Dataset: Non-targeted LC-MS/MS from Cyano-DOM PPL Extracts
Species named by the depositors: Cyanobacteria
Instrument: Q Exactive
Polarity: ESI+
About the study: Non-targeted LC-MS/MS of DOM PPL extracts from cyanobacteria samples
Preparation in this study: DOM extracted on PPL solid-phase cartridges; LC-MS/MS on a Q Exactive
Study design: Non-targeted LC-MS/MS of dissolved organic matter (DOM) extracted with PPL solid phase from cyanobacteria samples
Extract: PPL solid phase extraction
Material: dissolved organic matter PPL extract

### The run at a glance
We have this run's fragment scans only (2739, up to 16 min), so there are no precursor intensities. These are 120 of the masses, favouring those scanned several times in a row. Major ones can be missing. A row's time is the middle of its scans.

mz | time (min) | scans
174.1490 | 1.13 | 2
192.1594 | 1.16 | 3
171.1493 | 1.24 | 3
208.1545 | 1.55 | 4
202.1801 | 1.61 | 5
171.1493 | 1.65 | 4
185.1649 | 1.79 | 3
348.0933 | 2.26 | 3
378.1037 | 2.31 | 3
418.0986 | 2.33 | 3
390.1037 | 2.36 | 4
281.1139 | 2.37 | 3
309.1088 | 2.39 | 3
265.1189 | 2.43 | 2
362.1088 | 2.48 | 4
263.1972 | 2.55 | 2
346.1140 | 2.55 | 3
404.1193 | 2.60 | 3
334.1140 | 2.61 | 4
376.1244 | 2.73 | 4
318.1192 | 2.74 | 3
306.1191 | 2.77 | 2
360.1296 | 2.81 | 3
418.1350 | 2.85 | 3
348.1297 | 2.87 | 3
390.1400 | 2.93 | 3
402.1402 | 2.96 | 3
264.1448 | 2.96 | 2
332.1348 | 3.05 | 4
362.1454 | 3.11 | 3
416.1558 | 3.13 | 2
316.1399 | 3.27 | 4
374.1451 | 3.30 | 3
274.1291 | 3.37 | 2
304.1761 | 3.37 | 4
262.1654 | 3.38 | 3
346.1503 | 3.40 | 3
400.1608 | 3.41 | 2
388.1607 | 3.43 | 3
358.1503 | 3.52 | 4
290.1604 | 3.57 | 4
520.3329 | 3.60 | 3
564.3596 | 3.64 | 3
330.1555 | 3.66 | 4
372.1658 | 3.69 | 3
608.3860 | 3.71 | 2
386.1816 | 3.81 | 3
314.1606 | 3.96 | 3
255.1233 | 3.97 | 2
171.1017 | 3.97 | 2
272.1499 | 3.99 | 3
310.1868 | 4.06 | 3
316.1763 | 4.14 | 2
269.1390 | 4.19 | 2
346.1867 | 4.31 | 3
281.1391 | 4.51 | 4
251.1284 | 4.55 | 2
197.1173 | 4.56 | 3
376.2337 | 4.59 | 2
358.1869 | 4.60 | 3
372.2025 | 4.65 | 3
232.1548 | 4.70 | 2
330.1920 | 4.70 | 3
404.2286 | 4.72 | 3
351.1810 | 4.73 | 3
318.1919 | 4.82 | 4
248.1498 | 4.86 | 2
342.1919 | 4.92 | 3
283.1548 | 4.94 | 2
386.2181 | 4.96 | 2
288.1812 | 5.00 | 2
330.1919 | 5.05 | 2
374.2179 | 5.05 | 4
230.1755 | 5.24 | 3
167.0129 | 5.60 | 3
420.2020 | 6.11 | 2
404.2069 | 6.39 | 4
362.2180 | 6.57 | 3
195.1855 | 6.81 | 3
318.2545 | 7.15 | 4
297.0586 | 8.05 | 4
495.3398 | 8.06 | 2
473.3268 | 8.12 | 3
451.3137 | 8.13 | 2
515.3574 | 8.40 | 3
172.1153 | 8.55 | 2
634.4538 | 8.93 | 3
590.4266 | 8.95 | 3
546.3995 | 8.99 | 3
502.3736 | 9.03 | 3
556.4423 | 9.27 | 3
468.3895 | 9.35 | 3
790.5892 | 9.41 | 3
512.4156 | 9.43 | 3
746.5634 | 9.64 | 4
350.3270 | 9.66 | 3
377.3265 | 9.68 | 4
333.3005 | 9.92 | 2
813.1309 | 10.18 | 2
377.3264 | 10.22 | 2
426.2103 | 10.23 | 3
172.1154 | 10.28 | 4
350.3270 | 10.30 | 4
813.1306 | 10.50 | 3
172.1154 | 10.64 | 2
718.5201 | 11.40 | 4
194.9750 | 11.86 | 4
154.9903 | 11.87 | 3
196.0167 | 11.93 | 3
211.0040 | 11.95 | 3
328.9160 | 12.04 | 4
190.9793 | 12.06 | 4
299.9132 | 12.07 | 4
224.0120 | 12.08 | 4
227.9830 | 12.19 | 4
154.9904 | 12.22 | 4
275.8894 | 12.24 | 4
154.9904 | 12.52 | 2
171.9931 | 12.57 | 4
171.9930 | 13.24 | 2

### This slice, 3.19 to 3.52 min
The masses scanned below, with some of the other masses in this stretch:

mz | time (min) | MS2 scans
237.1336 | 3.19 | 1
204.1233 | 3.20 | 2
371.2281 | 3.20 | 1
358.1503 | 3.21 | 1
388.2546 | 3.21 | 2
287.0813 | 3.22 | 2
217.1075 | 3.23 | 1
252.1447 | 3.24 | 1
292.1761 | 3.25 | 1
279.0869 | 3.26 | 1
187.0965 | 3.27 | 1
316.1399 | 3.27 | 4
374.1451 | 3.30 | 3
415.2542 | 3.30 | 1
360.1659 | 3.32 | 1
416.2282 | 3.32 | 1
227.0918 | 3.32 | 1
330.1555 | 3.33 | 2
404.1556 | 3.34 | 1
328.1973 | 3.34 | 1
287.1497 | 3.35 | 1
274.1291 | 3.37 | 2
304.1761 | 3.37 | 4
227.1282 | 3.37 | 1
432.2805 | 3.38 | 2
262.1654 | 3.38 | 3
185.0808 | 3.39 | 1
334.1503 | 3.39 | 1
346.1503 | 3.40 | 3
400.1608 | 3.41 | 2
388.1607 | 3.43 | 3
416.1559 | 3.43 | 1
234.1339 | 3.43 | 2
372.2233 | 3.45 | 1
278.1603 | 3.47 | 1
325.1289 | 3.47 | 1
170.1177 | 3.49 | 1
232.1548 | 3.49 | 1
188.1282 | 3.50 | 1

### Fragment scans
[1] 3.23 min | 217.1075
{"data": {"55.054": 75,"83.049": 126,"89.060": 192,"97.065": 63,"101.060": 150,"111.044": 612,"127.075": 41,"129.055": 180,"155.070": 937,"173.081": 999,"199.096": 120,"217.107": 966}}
Ion formula C10H17O5+; adduct and structure open. (p = 0.95).
Annotated peaks:
  217.107: C10H17O5+ (precursor)
  199.096: C10H15O4+ (loss of H2O)
  173.081: C8H13O4+ (loss of C2H4O)
  155.070: C8H11O3+ (loss of C2H6O2)
  129.055: C6H9O3+ (loss of C4H8O2)
  127.075: C7H11O2+ (loss of C3H6O3)
  111.044: C6H7O2+
  101.060: C5H9O2+
  97.065: C6H9O+
  89.060: C4H9O2+
  83.049: C5H7O+
  55.054: C4H7+

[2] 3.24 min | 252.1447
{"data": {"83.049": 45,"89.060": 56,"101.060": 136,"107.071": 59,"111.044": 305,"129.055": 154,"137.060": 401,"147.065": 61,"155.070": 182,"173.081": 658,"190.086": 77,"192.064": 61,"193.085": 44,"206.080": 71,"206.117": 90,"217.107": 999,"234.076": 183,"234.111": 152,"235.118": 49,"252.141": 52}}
Ion formula C10H22NO6+; adduct and structure open. (p = 1.00).
Annotated peaks:
  252.141: C10H22NO6+ (precursor)
  235.118: C10H19O6+ (loss of NH3)
  217.107: C10H17O5+ (loss of H2O + NH3)
  173.081: C8H13O4+
  155.070: C8H11O3+
  147.065: C6H11O4+
  137.060: C8H9O2+
  129.055: C6H9O3+
  111.044: C6H7O2+
  107.071: C4H11O3+
  101.060: C5H9O2+
  89.060: C4H9O2+
  83.049: C5H7O+

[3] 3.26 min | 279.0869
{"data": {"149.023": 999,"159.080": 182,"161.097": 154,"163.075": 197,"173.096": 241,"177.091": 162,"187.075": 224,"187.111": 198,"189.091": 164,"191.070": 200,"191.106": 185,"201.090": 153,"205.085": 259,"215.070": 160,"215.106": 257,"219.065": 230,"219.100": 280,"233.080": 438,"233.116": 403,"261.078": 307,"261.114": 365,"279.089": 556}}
Ion formula C14H15O6+; adduct and structure open. (p = 0.98).
Annotated peaks:
  279.089: C14H15O6+ (precursor)
  233.080: C13H13O4+ (loss of CH2O2)
  219.065: C12H11O4+ (loss of C2H4O2)
  215.070: C13H11O3+ (loss of CH2O2 + H2O)
  205.085: C12H13O3+ (loss of C2H2O3)
  201.090: C13H13O2+ (loss of CH2O4)
  191.106: C12H15O2+ (loss of C2O4)
  191.070: C11H11O3+ (loss of C3H4O3)
  189.091: C12H13O2+ (loss of C2H2O4)
  187.075: C12H11O2+ (loss of C2H4O4)
  177.091: C11H13O2+
  173.096: C12H13O+
  163.075: C10H11O2+
  161.097: C11H13O+
  159.080: C11H11O+
  149.023: C8H5O3+

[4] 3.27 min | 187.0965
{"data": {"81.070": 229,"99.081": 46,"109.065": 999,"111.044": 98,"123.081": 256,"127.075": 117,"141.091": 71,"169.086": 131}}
Ion C9H15O4+, likely [M+H]+ of C9H14O4; structure open. (p = 0.89).
Annotated peaks:
  169.086: C9H13O3+ (loss of H2O)
  141.091: C8H13O2+ (loss of CH2O2)
  127.075: C7H11O2+ (loss of C2H4O2)
  123.081: C8H11O+ (loss of CH2O2 + H2O)
  111.044: C6H7O2+ (loss of C3H8O2)
  109.065: C7H9O+ (loss of C2H6O3)
  99.081: C6H11O+ (loss of C3H4O3)
  81.070: C6H9+

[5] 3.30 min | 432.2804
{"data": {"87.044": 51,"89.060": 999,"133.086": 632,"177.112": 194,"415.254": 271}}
Likely Nonaethylene glycol, OCCOCCOCCOCCOCCOCCOCCOCCOCCO (C18H38O10, [M+NH4]+). (p = 0.88). Class: Organooxygen compounds.
Annotated peaks:
  415.254: C18H39O10+ (loss of NH3)
  177.112: C8H17O4+ (*CCOCCOCCOCCO)
  133.086: C6H13O3+ (*CCOCCOCCO)
  89.060: C4H9O2+ (*CCOCCO)
  87.044: C4H7O2+
Ranked candidates for C18H38O10 [M+NH4]+:
  Nonaethylene glycol, OCCOCCOCCOCCOCCOCCOCCOCCOCCO: 88%
  none of these: 12%

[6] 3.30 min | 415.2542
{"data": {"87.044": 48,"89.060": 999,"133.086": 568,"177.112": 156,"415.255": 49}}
Elutes with scan 5, and the two masses fit one molecule, C18H38O10, as [M+NH4]+ there and [M+H]+ here. C18H38O10, [M+H]+: Nonaethylene glycol or an isomer (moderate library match). OCCOCCOCCOCCOCCOCCOCCOCCOCCO. Class: Organic oxygen compounds > Organooxygen compounds.
Annotated peaks:
  415.255: C18H39O10+ (precursor)
  177.112: C8H17O4+
  133.086: C6H13O3+
  89.060: C4H9O2+
  87.044: C4H7O2+

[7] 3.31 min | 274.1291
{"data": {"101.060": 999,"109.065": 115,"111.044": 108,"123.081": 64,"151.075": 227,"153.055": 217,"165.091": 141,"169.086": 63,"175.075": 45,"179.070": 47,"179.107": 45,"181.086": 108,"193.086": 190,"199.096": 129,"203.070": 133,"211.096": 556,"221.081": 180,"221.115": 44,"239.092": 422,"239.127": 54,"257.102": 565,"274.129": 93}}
Ion C12H20NO6+, likely [M+NH4]+ of C12H16O6; structure open. (p = 0.98).
Annotated peaks:
  274.129: C12H20NO6+ (precursor)
  257.102: C12H17O6+ (loss of NH3)
  239.092: C12H15O5+ (loss of H2O + NH3)
  221.081: C12H13O4+ (loss of 2 H2O + NH3)
  211.096: C11H15O4+ (loss of CH5NO2)
  203.070: C12H11O3+
  199.096: C10H15O4+ (loss of C2H5NO2)
  193.086: C11H13O3+
  181.086: C10H13O3+ (loss of C2H7NO3)
  179.107: C11H15O2+ (loss of CH5NO4)
  179.070: C10H11O3+
  175.075: C11H11O2+
  169.086: C9H13O3+
  165.091: C10H13O2+
  153.055: C8H9O3+
  151.075: C9H11O2+
  123.081: C8H11O+
  111.044: C6H7O2+
  109.065: C7H9O+
  101.060: C5H9O2+

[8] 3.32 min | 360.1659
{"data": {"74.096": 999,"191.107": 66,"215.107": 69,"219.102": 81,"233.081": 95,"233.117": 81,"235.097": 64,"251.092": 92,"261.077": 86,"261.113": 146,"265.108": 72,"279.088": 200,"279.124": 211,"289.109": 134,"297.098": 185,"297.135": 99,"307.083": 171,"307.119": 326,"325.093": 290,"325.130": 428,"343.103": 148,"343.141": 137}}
Ion formula C16H26NO8+; adduct and structure open. (p = 1.00).
Annotated peaks:
  343.141: C16H23O8+ (loss of NH3)
  325.130: C16H21O7+ (loss of H2O + NH3)
  307.119: C16H19O6+ (loss of 2 H2O + NH3)
  297.135: C15H21O6+ (loss of CH5NO2)
  297.098: C14H17O7+
  289.109: C16H17O5+
  279.124: C15H19O5+
  279.088: C14H15O6+
  265.108: C14H17O5+
  261.113: C15H17O4+
  261.077: C14H13O5+
  251.092: C13H15O5+
  235.097: C13H15O4+
  233.117: C14H17O3+
  233.081: C13H13O4+
  219.102: C13H15O3+
  215.107: C14H15O2+
  191.107: C12H15O2+

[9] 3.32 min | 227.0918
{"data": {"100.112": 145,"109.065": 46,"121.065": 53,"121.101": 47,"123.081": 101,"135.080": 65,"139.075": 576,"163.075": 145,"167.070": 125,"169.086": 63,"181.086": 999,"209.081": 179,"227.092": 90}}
Ion C11H15O5+, likely [M+H]+ of C11H14O5; structure open. (p = 0.95).
Annotated peaks:
  227.092: C11H15O5+ (precursor)
  209.081: C11H13O4+ (loss of H2O)
  181.086: C10H13O3+ (loss of CH2O2)
  169.086: C9H13O3+ (loss of C2H2O2)
  167.070: C9H11O3+ (loss of C2H4O2)
  163.075: C10H11O2+ (loss of CH2O2 + H2O)
  139.075: C8H11O2+ (loss of C3H4O3)
  135.080: C9H11O+ (loss of C2H4O4)
  123.081: C8H11O+
  121.101: C9H13+
  121.065: C8H9O+
  109.065: C7H9O+

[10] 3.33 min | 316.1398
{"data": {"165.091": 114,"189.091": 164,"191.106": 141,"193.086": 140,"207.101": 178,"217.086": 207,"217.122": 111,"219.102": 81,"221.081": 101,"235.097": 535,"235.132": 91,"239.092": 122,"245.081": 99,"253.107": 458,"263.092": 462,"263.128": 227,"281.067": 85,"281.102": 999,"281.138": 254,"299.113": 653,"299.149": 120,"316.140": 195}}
Ion C14H22NO7+, likely [M+NH4]+ of C14H18O7; structure open. (p = 0.99).
Annotated peaks:
  316.140: C14H22NO7+ (precursor)
  299.113: C14H19O7+ (loss of NH3)
  281.102: C14H17O6+ (loss of H2O + NH3)
  263.092: C14H15O5+ (loss of 2 H2O + NH3)
  253.107: C13H17O5+ (loss of CH5NO2)
  245.081: C14H13O4+
  239.092: C12H15O5+ (loss of C2H7NO2)
  235.097: C13H15O4+
  221.081: C12H13O4+
  219.102: C13H15O3+
  217.086: C13H13O3+
  207.101: C12H15O3+
  193.086: C11H13O3+
  191.106: C12H15O2+
  189.091: C12H13O2+
  165.091: C10H13O2+

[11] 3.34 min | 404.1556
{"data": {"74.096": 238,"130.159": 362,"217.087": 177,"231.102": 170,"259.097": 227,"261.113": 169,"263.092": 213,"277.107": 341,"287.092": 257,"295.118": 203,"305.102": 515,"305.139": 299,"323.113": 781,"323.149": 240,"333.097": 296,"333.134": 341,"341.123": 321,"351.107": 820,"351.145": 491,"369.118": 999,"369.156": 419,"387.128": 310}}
Likely metal adduct ion. (p = 0.74)

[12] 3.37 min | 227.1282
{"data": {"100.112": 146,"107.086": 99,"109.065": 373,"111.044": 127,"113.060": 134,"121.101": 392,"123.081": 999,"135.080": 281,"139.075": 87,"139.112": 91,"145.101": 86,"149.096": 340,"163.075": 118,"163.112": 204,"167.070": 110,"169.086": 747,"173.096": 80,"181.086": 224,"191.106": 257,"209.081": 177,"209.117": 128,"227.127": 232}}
Ion formula C12H19O4+; adduct and structure open. (p = 1.00).
Annotated peaks:
  227.127: C12H19O4+ (precursor)
  209.117: C12H17O3+ (loss of H2O)
  191.106: C12H15O2+ (loss of 2 H2O)
  181.086: C10H13O3+ (loss of C2H6O)
  173.096: C12H13O+ (loss of 3 H2O)
  169.086: C9H13O3+ (loss of C3H6O)
  167.070: C9H11O3+ (loss of C3H8O)
  163.112: C11H15O+ (loss of CH2O2 + H2O)
  163.075: C10H11O2+
  149.096: C10H13O+ (loss of C2H6O3)
  145.101: C11H13+
  139.112: C9H15O+ (loss of C3H4O3)
  139.075: C8H11O2+ (loss of C4H8O2)
  135.080: C9H11O+ (loss of C3H8O3)
  123.081: C8H11O+
  121.101: C9H13+
  113.060: C6H9O2+
  111.044: C6H7O2+
  109.065: C7H9O+
  107.086: C8H11+

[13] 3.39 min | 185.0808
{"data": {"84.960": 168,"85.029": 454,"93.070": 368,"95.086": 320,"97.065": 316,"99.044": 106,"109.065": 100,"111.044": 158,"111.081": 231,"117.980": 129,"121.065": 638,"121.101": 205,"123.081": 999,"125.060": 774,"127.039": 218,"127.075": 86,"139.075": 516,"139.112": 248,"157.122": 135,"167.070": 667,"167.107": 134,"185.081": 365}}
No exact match. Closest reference: Hydroxyphenyllactic acid, O=C(O)C(O)Cc1ccc(O)cc1 ([M+H]+ 183.0652), shifted by +2.0157 (+H2). Likely C9H12O4, observed as [M+H]+. The scaffold is a hypothesis.
Annotated peaks:
  185.081: C9H13O4+ (precursor)
  167.070: C9H11O3+ (loss of H2O)
  139.075: C8H11O2+ (loss of CH2O2)
  125.060: C7H9O2+ (loss of C2H4O2)
  123.081: C8H11O+ (loss of CH2O3)
  121.065: C8H9O+ (loss of CH2O2 + H2O)
  111.081: C7H11O+ (loss of C2H2O3)
  109.065: C7H9O+ (loss of C2H4O3)
  97.065: C6H9O+ (loss of C3H4O3)
  95.086: C7H11+ (loss of C2H2O4)
  93.070: C7H9+ (loss of C2H4O4)
  85.029: C4H5O2+

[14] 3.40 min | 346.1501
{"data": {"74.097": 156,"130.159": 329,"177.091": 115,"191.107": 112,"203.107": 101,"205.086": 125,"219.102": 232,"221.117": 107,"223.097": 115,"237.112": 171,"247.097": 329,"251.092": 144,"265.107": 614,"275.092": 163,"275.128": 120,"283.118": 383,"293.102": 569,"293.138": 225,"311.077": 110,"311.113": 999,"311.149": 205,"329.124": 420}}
Ion formula C15H24NO8+; adduct and structure open. (p = 1.00).
Annotated peaks:
  329.124: C15H21O8+ (loss of NH3)
  311.113: C15H19O7+ (loss of H2O + NH3)
  293.102: C15H17O6+ (loss of 2 H2O + NH3)
  283.118: C14H19O6+ (loss of CH5NO2)
  275.092: C15H15O5+
  265.107: C14H17O5+
  251.092: C13H15O5+
  247.097: C14H15O4+
  237.112: C13H17O4+
  223.097: C12H15O4+
  221.117: C13H17O3+
  219.102: C13H15O3+
  205.086: C12H13O3+
  203.107: C13H15O2+
  191.107: C12H15O2+
  177.091: C11H13O2+

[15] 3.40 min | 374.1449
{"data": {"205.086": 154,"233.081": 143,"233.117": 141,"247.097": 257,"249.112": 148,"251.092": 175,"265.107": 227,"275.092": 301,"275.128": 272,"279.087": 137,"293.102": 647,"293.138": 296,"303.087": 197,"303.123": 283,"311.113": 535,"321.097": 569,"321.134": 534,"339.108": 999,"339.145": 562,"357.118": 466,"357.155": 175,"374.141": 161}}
Ion C16H24NO9+, likely [M+NH4]+ of C16H20O9; structure open. (p = 0.98).
Annotated peaks:
  374.141: C16H24NO9+ (precursor)
  357.118: C16H21O9+ (loss of NH3)
  339.108: C16H19O8+ (loss of H2O + NH3)
  321.097: C16H17O7+ (loss of 2 H2O + NH3)
  311.113: C15H19O7+ (loss of CH5NO2)
  303.087: C16H15O6+
  293.102: C15H17O6+
  279.087: C14H15O6+
  275.092: C15H15O5+
  265.107: C14H17O5+
  251.092: C13H15O5+
  249.112: C14H17O4+
  247.097: C14H15O4+
  233.117: C14H17O3+
  233.081: C13H13O4+
  205.086: C12H13O3+

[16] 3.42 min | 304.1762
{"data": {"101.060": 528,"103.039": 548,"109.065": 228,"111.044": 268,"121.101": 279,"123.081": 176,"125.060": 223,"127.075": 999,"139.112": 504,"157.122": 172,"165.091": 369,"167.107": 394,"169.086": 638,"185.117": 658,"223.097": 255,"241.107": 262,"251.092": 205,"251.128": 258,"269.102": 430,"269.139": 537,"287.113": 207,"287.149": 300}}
Ion C14H26NO6+, likely [M+NH4]+ of C14H22O6; structure open. (p = 0.99).
Annotated peaks:
  287.149: C14H23O6+ (loss of NH3)
  269.139: C14H21O5+ (loss of H2O + NH3)
  251.128: C14H19O4+ (loss of 2 H2O + NH3)
  241.107: C12H17O5+
  223.097: C12H15O4+
  185.117: C10H17O3+
  169.086: C9H13O3+
  167.107: C10H15O2+
  165.091: C10H13O2+
  157.122: C9H17O2+
  139.112: C9H15O+
  127.075: C7H11O2+
  125.060: C7H9O2+
  123.081: C8H11O+
  121.101: C9H13+
  111.044: C6H7O2+
  109.065: C7H9O+
  103.039: C4H7O3+
  101.060: C5H9O2+

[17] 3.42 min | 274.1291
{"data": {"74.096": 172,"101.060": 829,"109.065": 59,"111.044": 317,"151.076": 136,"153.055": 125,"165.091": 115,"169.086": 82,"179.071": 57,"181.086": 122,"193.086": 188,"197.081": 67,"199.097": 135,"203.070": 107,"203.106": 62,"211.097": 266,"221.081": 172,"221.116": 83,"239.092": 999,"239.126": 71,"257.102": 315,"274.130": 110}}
Ion C12H20NO6+, likely [M+NH4]+ of C12H16O6; structure open. (p = 0.99).
Annotated peaks:
  274.130: C12H20NO6+ (precursor)
  257.102: C12H17O6+ (loss of NH3)
  239.092: C12H15O5+ (loss of H2O + NH3)
  221.081: C12H13O4+ (loss of 2 H2O + NH3)
  211.097: C11H15O4+ (loss of CH5NO2)
  203.070: C12H11O3+
  199.097: C10H15O4+ (loss of C2H5NO2)
  197.081: C10H13O4+ (loss of C2H7NO2)
  193.086: C11H13O3+
  181.086: C10H13O3+ (loss of C2H7NO3)
  179.071: C10H11O3+
  169.086: C9H13O3+
  165.091: C10H13O2+
  153.055: C8H9O3+
  151.076: C9H11O2+
  111.044: C6H7O2+
  109.065: C7H9O+
  101.060: C5H9O2+

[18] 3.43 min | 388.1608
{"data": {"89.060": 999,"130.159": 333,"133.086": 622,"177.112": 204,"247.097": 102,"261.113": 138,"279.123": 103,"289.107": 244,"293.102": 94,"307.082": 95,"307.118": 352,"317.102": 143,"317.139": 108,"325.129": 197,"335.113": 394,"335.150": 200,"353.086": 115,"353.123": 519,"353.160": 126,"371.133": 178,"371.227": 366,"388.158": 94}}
Ion formula C17H26NO9+; adduct and structure open. (p = 1.00).
Annotated peaks:
  388.158: C17H26NO9+ (precursor)
  371.133: C17H23O9+ (loss of NH3)
  353.123: C17H21O8+ (loss of H2O + NH3)
  335.113: C17H19O7+ (loss of 2 H2O + NH3)
  325.129: C16H21O7+ (loss of CH5NO2)
  317.102: C17H17O6+
  307.118: C16H19O6+
  307.082: C15H15O7+
  293.102: C15H17O6+
  289.107: C16H17O5+
  279.123: C15H19O5+
  261.113: C15H17O4+
  247.097: C14H15O4+
  177.112: C8H17O4+
  133.086: C6H13O3+
  89.060: C4H9O2+

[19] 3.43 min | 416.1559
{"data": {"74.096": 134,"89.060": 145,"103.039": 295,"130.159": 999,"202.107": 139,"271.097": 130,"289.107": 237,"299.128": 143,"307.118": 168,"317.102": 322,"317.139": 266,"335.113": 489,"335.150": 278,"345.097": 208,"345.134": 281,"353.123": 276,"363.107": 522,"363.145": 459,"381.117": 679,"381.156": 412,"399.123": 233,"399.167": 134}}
Ion formula C18H26NO10+; adduct and structure open. (p = 0.98).
Annotated peaks:
  381.117: C18H21O9+ (loss of H2O + NH3)
  363.107: C18H19O8+ (loss of 2 H2O + NH3)
  353.123: C17H21O8+ (loss of CH5NO2)
  345.097: C18H17O7+
  335.113: C17H19O7+
  317.102: C17H17O6+
  307.118: C16H19O6+
  289.107: C16H17O5+
  271.097: C16H15O4+
  202.107: C9H16NO4+
  103.039: C4H7O3+
  89.060: C4H9O2+

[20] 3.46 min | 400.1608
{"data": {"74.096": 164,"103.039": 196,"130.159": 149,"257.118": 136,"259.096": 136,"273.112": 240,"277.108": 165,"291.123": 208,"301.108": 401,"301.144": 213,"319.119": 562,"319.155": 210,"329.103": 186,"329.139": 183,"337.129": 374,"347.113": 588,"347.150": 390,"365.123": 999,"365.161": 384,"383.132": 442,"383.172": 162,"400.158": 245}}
Ion C18H26NO9+, likely [M+NH4]+ of C18H22O9; structure open. (p = 0.97).
Annotated peaks:
  400.158: C18H26NO9+ (precursor)
  383.132: C18H23O9+ (loss of NH3)
  365.123: C18H21O8+ (loss of H2O + NH3)
  347.113: C18H19O7+ (loss of 2 H2O + NH3)
  337.129: C17H21O7+ (loss of CH5NO2)
  329.103: C18H17O6+
  319.119: C17H19O6+
  301.108: C17H17O5+
  291.123: C16H19O5+
  277.108: C15H17O5+
  273.112: C16H17O4+
  259.096: C15H15O4+
  257.118: C16H17O3+
  103.039: C4H7O3+

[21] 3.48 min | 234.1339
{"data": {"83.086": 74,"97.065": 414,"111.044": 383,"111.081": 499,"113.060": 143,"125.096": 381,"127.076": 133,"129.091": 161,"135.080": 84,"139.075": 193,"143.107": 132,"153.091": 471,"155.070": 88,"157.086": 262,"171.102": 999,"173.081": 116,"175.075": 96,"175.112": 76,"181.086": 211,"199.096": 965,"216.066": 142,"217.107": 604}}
Ion formula C10H20NO5+; adduct and structure open. (p = 1.00).
Annotated peaks:
  217.107: C10H17O5+ (loss of NH3)
  199.096: C10H15O4+ (loss of H2O + NH3)
  181.086: C10H13O3+ (loss of 2 H2O + NH3)
  173.081: C8H13O4+ (loss of C2H7NO)
  171.102: C9H15O3+ (loss of CH5NO2)
  157.086: C8H13O3+ (loss of C2H7NO2)
  155.070: C8H11O3+
  153.091: C9H13O2+
  143.107: C8H15O2+ (loss of C2H5NO3)
  139.075: C8H11O2+
  135.080: C9H11O+
  129.091: C7H13O2+
  127.076: C7H11O2+
  125.096: C8H13O+
  113.060: C6H9O2+
  111.081: C7H11O+
  111.044: C6H7O2+
  97.065: C6H9O+
  83.086: C6H11+

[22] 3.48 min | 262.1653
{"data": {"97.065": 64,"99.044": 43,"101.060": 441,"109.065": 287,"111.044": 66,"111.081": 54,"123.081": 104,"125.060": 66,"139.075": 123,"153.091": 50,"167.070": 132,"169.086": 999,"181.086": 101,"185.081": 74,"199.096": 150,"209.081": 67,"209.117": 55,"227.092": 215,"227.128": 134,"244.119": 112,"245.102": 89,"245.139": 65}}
Ion C12H24NO5+, likely [M+NH4]+ of C12H20O5; structure open. (p = 0.97).
Annotated peaks:
  245.139: C12H21O5+ (loss of NH3)
  227.128: C12H19O4+ (loss of H2O + NH3)
  209.117: C12H17O3+ (loss of 2 H2O + NH3)
  199.096: C10H15O4+
  185.081: C9H13O4+
  181.086: C10H13O3+
  169.086: C9H13O3+
  167.070: C9H11O3+
  153.091: C9H13O2+
  139.075: C8H11O2+
  125.060: C7H9O2+
  123.081: C8H11O+
  111.081: C7H11O+
  111.044: C6H7O2+
  109.065: C7H9O+
  101.060: C5H9O2+
  99.044: C5H7O2+
  97.065: C6H9O+

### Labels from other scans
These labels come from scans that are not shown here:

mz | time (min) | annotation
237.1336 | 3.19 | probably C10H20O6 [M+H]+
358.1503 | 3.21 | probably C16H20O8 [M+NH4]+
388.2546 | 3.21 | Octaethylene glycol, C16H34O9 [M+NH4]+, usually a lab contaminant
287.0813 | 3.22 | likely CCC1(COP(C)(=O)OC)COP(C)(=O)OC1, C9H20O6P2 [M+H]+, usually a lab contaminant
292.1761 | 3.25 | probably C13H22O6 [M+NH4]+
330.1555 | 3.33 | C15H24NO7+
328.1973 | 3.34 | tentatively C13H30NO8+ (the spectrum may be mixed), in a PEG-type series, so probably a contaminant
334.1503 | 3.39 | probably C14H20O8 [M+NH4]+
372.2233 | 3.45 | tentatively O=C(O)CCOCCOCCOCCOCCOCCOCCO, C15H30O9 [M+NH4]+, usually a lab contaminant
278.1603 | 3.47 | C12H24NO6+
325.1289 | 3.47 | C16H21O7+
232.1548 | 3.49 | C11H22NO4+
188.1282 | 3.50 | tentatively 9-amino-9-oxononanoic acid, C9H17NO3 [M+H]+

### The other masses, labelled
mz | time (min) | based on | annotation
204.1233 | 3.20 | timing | probably [M+NH4]+ of the molecule that gives 187.0965 (C9H14O4)
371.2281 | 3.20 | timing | probably [M+H]+ of the molecule that gives 388.2546 (Octaethylene glycol), usually a lab contaminant
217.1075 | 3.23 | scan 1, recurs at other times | C10H17O5+ (perhaps background, or a peak's tail)
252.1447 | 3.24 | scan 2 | C10H22NO6+
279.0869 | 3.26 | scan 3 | C14H15O6+
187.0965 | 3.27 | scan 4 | probably C9H14O4 [M+H]+
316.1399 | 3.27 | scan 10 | probably C14H18O7 [M+NH4]+
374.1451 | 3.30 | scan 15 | probably C16H20O9 [M+NH4]+
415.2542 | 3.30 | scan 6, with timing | probably [M+H]+ of the molecule that gives 432.2805 (likely Nonaethylene glycol), usually a lab contaminant
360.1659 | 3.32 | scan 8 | C16H26NO8+
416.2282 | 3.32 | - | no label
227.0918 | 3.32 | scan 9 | probably C11H14O5 [M+H]+
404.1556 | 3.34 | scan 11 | probably a metal adduct ion
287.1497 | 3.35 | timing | probably [M+H]+ of the molecule that gives 304.1761 (C14H22O6)
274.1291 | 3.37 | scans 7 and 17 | probably C12H16O6 [M+NH4]+
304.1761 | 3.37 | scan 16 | probably C14H22O6 [M+NH4]+
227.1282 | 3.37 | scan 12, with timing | probably [M+H-H2O]+ of the molecule that gives 262.1654 (C12H20O5)
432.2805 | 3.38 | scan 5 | likely Nonaethylene glycol, C18H38O10 [M+NH4]+, usually a lab contaminant
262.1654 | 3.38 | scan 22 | probably C12H20O5 [M+NH4]+
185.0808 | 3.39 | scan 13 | probably C9H12O4 [M+H]+
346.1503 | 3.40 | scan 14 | C15H24NO8+
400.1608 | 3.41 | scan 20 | probably C18H22O9 [M+NH4]+
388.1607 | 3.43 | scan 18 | C17H26NO9+
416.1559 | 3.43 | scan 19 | C18H26NO10+
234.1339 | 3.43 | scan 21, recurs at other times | C10H20NO5+ (perhaps background, or a peak's tail)
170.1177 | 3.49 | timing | probably [M+H-H2O]+ of the molecule that gives 188.1282 (tentatively 9-amino-9-oxononanoic acid)

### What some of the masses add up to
- At 3.21 min, 2 masses probably come from one molecule, Octaethylene glycol (C16H34O9), usually a lab contaminant: 388.2546 [M+NH4]+ and 371.2281 [M+H]+.
- At 3.27 min, 2 masses probably come from one molecule, C9H14O4: 187.0965 [M+H]+ and 204.1233 [M+NH4]+.
- At 3.37 min, 2 masses probably come from one molecule, C14H22O6: 304.1761 [M+NH4]+ and 287.1497 [M+H]+.
- At 3.38 min, 2 masses probably come from one molecule, likely Nonaethylene glycol (C18H38O10), usually a lab contaminant: 432.2805 [M+NH4]+ and 415.2542 [M+H]+.
- At 3.38 min, 2 masses probably come from one molecule, C12H20O5: 262.1654 [M+NH4]+ and 227.1282 [M+H-H2O]+.
- At 3.50 min, 2 masses probably come from one molecule, tentatively 9-amino-9-oxononanoic acid (C9H17NO3): 188.1282 [M+H]+ and 170.1177 [M+H-H2O]+.